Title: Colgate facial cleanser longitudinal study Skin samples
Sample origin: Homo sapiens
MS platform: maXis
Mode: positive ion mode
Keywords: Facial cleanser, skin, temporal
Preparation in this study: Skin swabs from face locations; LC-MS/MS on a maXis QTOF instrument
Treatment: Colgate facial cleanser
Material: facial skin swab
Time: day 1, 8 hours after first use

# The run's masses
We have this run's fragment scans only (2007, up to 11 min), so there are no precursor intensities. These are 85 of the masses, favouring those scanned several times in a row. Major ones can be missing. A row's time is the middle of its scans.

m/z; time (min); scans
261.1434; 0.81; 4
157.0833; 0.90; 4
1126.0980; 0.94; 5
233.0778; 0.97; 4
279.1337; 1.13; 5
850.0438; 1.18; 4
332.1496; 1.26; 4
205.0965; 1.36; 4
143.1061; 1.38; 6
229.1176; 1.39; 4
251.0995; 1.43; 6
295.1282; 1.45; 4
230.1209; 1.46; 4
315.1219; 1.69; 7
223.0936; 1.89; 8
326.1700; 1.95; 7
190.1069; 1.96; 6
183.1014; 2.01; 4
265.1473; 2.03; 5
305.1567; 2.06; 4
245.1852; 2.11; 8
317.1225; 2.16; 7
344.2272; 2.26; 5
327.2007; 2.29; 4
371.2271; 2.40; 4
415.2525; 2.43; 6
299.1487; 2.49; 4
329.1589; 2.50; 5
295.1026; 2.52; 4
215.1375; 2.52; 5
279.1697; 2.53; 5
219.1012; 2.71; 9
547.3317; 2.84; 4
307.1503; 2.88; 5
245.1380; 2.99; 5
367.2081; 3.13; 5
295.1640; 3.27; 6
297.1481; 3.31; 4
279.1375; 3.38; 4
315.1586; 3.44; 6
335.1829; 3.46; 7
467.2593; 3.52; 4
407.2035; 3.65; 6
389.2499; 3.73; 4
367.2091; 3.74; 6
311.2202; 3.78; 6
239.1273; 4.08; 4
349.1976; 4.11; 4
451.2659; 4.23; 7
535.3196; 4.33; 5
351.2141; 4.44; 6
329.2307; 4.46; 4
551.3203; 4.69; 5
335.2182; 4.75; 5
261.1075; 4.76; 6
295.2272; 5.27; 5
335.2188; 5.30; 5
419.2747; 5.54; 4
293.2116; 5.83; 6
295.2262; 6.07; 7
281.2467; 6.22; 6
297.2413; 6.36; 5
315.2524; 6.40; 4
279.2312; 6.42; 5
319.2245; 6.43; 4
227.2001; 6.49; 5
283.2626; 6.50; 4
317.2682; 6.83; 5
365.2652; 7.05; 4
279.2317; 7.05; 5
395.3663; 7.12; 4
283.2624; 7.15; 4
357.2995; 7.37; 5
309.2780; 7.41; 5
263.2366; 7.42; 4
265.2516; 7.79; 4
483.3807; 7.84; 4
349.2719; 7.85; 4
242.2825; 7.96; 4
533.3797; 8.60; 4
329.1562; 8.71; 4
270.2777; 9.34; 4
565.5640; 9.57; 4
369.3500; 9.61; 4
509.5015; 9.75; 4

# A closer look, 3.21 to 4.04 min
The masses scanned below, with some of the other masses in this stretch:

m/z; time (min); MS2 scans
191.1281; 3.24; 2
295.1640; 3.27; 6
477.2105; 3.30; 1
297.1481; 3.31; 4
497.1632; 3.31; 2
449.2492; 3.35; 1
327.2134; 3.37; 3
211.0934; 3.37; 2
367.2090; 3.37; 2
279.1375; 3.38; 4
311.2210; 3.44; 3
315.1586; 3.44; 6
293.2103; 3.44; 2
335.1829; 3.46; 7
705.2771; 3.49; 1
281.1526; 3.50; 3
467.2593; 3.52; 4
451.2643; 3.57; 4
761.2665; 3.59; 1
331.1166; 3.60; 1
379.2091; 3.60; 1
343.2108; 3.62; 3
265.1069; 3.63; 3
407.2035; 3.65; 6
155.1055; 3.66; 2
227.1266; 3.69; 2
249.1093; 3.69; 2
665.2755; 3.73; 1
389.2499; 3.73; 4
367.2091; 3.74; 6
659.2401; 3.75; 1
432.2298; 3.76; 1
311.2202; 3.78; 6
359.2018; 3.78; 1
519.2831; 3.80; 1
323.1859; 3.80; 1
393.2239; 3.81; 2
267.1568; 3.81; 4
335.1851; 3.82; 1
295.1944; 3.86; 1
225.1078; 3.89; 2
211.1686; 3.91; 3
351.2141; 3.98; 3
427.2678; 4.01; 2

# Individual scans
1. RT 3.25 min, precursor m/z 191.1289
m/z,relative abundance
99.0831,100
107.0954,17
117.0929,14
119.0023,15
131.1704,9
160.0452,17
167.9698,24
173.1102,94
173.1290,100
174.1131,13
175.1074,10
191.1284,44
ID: Ion formula C9H19O4+; adduct and structure open. This scan alone may not settle the call. Some main peaks are unassigned, so the spectrum may be mixed.

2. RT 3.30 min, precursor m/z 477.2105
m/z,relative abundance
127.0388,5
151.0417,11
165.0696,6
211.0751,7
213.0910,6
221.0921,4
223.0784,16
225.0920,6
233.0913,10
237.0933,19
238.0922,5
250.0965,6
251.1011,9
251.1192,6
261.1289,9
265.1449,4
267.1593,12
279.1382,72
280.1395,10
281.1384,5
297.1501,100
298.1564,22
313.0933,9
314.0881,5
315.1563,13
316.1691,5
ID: C25H33O9+; most likely C25H32O9 as [M+H]+. No structure assigned. Estimated probability 0.96.
Fragment ions:
  127.0388: C6H7O3+
  165.0696: C13H9+
  211.0751: C14H11O2+
  213.0910: C14H13O2+
  225.0920: C15H13O2+
  261.1289: C19H17O+
  265.1449: C15H21O4+
  267.1593: C15H23O4+
  279.1382: C19H19O2+
  281.1384: C15H21O5+
  297.1501: C19H21O3+
  313.0933: C14H17O8+
  315.1563: C19H23O4+

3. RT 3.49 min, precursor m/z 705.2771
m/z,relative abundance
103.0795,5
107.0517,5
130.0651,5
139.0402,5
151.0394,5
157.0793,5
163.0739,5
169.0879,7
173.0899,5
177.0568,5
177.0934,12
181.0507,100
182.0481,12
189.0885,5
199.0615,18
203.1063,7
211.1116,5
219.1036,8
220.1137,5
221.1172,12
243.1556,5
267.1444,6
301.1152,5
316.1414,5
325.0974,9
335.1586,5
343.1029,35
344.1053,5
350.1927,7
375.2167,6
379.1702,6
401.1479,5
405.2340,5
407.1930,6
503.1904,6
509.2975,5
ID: C35H45O15+; most likely C35H44O15 as [M+H]+. No structure assigned. Estimated probability 0.88. Likely class: Lignan glycosides. This scan alone may not settle the call.
Ranked candidates for C35H44O15 [M+H]+:
  COc1cc(CC(CO)C(CO)Cc2ccc(OC3OC(COC(=O)c4cc(OC)c(O)c(OC)c4)C(O)C(O)C3O)c(OC)c2)ccc1O (in silico): 13%
  not listed: 87%
Fragment ions:
  151.0394: C8H7O3+
  163.0739: C10H11O2+
  181.0507: C9H9O4+
  203.1063: C13H15O2+
  211.1116: C15H15O+
  221.1172: C13H17O3+
  267.1444: C11H23O7+
  343.1029: C15H19O9+
  375.2167: C22H31O5+
  379.1702: C27H23O2+
  407.1930: C18H31O10+
  503.1904: C26H31O10+

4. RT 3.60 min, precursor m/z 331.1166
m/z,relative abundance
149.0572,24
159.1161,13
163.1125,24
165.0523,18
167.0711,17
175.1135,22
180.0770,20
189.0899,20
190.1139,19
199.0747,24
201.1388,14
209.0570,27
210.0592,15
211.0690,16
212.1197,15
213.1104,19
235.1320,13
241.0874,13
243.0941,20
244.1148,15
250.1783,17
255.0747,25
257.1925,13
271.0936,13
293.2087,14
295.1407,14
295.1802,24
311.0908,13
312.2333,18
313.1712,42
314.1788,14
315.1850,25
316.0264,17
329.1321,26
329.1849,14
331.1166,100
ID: Ion formula probably C18H19O6+. This scan alone may not settle the call. Some main peaks are unassigned, so the spectrum may be mixed.

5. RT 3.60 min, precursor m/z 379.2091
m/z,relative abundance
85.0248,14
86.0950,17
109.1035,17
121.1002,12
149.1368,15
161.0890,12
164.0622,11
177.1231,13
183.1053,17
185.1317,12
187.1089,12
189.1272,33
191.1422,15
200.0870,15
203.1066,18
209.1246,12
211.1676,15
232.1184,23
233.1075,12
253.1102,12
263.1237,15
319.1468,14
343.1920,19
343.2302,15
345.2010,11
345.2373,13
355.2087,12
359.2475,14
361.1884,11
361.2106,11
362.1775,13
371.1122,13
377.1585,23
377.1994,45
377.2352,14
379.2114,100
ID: Low-mass fragments fit 86.0950 C5H12N+.

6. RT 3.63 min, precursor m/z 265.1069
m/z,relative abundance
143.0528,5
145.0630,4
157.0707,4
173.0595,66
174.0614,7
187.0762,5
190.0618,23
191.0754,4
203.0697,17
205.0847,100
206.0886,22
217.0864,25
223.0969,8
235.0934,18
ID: Ion formula C14H17O5+; adduct and structure open. Estimated probability 1.00.
Fragment ions:
  173.0595: C11H9O2+
  187.0762: C12H11O2+
  203.0697: C12H11O3+
  205.0847: C12H13O3+
  217.0864: C13H13O3+
  223.0969: C12H15O4+

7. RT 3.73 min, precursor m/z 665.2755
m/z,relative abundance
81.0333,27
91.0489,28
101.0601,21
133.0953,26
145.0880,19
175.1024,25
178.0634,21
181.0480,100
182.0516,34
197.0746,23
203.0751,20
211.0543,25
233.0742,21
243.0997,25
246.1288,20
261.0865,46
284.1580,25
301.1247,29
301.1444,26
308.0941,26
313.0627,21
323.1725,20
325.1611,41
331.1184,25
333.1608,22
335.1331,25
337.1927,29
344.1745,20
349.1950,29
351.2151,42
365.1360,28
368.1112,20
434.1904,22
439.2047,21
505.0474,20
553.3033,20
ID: Ranked ion formulas (unconfirmed): C28H45N2O16+, score 0.23.

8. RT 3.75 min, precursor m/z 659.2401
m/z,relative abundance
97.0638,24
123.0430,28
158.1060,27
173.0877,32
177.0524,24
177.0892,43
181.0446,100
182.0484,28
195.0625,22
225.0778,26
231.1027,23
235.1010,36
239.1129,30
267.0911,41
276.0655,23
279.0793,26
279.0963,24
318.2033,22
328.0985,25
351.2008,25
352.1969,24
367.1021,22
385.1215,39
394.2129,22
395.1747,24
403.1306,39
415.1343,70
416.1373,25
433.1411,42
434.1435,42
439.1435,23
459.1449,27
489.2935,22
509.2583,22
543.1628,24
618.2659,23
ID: Ranked ion formulas (unconfirmed): C36H39N2O8S+, score 0.15.

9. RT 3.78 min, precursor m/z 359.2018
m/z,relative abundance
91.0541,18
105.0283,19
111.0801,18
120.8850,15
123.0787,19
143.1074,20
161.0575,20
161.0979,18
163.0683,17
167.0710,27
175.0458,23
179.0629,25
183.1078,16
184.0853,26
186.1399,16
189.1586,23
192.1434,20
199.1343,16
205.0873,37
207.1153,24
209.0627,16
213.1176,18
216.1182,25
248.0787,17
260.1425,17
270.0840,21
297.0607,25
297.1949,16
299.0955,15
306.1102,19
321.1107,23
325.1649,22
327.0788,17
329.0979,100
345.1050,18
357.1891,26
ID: Low-mass fragments fit 143.1074 C8H15O2+, 91.0541 C7H7+.

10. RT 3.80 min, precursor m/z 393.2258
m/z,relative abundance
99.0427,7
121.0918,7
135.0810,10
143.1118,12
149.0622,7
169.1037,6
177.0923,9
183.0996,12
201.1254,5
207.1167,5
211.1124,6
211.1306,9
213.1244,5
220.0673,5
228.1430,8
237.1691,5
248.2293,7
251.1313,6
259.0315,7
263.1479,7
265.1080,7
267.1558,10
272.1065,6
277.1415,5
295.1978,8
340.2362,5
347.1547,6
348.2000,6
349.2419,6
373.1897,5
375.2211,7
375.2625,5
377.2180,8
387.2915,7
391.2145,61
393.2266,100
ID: Ion formula probably C20H34NaO6+. This scan alone may not settle the call.

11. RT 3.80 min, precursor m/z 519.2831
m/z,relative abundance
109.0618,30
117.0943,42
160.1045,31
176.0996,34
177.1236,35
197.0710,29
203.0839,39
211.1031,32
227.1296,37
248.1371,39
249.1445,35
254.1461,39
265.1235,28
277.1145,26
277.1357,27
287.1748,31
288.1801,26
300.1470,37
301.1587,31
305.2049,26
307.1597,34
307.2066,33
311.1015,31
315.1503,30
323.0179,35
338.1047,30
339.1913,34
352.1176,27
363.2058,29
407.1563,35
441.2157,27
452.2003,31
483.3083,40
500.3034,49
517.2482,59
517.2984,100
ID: Ion formula probably C25H43O11+. This scan alone may not settle the call. Some main peaks are unassigned, so the spectrum may be mixed.

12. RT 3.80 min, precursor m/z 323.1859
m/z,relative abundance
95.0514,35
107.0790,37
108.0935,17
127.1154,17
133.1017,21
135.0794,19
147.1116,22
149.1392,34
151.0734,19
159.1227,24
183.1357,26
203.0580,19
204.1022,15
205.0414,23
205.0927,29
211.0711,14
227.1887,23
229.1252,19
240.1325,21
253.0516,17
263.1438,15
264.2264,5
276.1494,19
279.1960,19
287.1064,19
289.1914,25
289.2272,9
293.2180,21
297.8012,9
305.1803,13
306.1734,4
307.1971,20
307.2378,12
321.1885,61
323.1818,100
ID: Ion formula probably C18H27O5+. This spectrum alone may not be enough to confirm it. Some main peaks are unassigned, so the spectrum may be mixed.

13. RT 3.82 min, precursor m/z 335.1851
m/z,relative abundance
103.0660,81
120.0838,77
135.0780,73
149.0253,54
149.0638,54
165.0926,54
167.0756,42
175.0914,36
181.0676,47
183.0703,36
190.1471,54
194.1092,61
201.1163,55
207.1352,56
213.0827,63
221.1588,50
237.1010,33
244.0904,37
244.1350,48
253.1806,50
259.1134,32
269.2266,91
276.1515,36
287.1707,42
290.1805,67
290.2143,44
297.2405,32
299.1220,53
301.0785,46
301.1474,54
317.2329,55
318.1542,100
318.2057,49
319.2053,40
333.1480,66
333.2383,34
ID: Ion formula probably C17H28NaO5+. This scan alone may not settle the call. Some main peaks are unassigned, so the spectrum may be mixed.

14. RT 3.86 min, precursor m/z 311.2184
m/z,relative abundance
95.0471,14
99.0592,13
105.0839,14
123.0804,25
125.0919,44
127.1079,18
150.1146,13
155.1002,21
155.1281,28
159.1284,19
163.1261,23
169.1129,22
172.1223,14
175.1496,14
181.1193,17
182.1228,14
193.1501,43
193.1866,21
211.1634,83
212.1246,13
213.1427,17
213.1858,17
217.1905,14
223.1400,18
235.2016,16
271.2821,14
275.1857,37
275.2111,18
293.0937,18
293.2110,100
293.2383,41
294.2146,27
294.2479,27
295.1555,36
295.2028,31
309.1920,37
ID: Ion formula C18H31O4+; adduct and structure open. This scan alone may not settle the call. Some main peaks are unassigned, so the spectrum may be mixed.

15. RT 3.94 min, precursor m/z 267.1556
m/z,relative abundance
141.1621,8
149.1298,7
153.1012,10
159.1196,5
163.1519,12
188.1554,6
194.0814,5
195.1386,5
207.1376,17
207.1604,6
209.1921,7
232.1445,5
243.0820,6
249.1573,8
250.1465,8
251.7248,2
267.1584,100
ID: Ion formula probably C13H24NaO4+. This scan alone may not settle the call.

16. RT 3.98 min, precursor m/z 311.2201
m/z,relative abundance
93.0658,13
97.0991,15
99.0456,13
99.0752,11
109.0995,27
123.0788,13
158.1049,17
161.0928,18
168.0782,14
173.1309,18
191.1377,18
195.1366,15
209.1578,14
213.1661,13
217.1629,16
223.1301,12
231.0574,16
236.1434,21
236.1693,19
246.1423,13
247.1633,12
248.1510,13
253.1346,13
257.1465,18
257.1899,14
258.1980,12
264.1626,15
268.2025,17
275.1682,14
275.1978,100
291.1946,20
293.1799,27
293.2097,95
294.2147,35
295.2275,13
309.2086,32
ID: C18H31O4+; most likely C18H30O4 as [M+H]+. No structure assigned. Some main peaks are unassigned, so the spectrum may be mixed.

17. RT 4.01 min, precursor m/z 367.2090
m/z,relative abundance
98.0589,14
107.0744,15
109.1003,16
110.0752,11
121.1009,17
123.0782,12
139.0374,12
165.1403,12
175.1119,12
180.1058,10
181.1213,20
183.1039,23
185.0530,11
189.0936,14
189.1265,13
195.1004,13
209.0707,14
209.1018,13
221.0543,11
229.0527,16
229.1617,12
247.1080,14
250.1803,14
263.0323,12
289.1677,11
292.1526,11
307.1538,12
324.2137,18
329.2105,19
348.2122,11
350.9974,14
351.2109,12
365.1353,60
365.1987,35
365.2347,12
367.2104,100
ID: Ion formula probably C20H31O6+. This scan alone may not settle the call. Some main peaks are unassigned, so the spectrum may be mixed.

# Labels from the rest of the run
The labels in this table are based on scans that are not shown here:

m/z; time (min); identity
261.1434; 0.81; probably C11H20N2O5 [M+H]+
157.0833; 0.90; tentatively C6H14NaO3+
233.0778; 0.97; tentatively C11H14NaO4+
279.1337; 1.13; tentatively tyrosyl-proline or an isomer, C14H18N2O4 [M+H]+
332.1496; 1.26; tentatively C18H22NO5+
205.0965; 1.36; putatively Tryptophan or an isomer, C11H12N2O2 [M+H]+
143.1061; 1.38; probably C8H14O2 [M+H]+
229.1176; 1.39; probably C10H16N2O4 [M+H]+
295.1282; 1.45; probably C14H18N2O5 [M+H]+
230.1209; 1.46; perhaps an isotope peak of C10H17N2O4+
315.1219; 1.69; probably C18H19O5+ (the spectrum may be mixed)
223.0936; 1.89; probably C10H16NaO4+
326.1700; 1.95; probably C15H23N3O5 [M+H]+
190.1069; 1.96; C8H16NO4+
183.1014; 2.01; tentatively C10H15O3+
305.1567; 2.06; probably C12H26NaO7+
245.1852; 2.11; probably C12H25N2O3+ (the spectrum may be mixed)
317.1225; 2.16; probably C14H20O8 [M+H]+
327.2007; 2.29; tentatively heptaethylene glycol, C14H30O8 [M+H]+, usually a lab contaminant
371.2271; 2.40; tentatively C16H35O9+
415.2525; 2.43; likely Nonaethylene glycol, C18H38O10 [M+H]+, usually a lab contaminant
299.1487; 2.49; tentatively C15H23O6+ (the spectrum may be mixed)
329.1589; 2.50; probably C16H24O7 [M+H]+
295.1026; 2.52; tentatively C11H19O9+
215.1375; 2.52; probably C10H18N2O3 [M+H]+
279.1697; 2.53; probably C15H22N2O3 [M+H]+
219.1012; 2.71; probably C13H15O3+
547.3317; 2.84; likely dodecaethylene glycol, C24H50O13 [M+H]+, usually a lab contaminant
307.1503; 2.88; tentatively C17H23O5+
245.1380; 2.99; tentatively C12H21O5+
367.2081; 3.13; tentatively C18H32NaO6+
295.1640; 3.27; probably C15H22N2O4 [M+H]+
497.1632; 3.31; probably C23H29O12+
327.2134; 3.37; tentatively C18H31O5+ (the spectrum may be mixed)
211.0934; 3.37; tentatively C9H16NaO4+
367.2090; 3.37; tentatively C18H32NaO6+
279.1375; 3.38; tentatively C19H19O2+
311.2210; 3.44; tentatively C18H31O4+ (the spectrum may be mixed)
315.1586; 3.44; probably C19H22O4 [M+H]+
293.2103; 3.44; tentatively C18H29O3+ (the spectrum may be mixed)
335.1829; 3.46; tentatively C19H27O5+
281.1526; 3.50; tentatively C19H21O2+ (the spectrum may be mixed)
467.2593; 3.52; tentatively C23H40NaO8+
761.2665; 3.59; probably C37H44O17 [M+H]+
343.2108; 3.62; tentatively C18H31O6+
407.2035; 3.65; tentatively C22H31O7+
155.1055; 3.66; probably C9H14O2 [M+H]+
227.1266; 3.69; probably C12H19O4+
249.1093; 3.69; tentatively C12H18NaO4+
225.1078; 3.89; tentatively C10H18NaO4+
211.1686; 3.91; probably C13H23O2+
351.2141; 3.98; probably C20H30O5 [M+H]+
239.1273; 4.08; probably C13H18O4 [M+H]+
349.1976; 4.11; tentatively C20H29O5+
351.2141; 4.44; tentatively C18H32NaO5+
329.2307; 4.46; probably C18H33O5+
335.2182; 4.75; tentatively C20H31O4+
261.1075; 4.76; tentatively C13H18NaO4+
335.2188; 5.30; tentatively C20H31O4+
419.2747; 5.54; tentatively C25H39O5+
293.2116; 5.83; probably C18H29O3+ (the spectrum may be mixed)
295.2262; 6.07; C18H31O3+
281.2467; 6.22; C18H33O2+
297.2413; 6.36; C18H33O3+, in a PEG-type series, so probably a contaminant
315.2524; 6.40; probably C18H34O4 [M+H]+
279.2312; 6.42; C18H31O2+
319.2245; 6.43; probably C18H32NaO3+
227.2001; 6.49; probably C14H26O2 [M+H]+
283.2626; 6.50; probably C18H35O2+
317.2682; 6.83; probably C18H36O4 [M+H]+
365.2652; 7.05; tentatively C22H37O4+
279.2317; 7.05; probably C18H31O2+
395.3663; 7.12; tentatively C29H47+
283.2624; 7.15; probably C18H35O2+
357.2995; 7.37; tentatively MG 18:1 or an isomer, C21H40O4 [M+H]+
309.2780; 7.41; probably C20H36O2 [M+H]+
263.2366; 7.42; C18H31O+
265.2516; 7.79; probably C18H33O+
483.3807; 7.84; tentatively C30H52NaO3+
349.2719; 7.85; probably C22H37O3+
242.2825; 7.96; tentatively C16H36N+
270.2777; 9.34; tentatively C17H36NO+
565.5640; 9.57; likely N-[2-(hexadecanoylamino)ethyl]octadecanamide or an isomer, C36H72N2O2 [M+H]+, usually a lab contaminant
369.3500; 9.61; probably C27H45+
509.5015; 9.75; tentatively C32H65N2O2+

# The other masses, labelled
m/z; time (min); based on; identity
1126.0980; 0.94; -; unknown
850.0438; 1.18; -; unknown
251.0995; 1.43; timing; probably [M+Na]+ of the molecule that gives 229.1176 (C10H16N2O4)
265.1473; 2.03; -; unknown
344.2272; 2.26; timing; probably [M+NH4]+ of the molecule that gives 327.2007 (tentatively heptaethylene glycol), usually a lab contaminant
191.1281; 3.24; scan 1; probably C9H19O4+ (the spectrum may be mixed)
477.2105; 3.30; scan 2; probably C25H32O9 [M+H]+
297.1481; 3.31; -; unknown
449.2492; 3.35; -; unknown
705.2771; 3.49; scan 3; probably C35H44O15 [M+H]+
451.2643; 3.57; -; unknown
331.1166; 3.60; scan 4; tentatively C18H19O6+ (the spectrum may be mixed)
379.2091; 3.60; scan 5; unknown
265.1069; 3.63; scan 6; C14H17O5+
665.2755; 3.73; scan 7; unknown
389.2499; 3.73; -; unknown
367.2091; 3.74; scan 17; tentatively C20H31O6+ (the spectrum may be mixed)
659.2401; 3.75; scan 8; unknown
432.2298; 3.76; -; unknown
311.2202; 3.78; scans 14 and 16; probably C18H30O4 [M+H]+ (the spectrum may be mixed)
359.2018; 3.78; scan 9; unknown
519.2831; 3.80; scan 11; tentatively C25H43O11+ (the spectrum may be mixed)
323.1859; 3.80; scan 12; tentatively C18H27O5+ (the spectrum may be mixed)
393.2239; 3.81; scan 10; tentatively C20H34NaO6+
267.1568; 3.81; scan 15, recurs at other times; tentatively C13H24NaO4+ (perhaps background, or a peak's tail)
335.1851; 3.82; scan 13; tentatively C17H28NaO5+ (the spectrum may be mixed)
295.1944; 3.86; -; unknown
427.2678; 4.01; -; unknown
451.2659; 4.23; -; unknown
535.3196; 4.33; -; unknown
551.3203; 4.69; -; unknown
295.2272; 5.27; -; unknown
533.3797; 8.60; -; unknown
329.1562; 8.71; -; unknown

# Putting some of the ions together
- At 1.39 min, 2 masses probably come from one molecule, C10H16N2O4: 229.1176 [M+H]+ and 251.0995 [M+Na]+.
- At 2.29 min, 2 masses probably come from one molecule, tentatively heptaethylene glycol (C14H30O8), usually a lab contaminant: 327.2007 [M+H]+ and 344.2272 [M+NH4]+.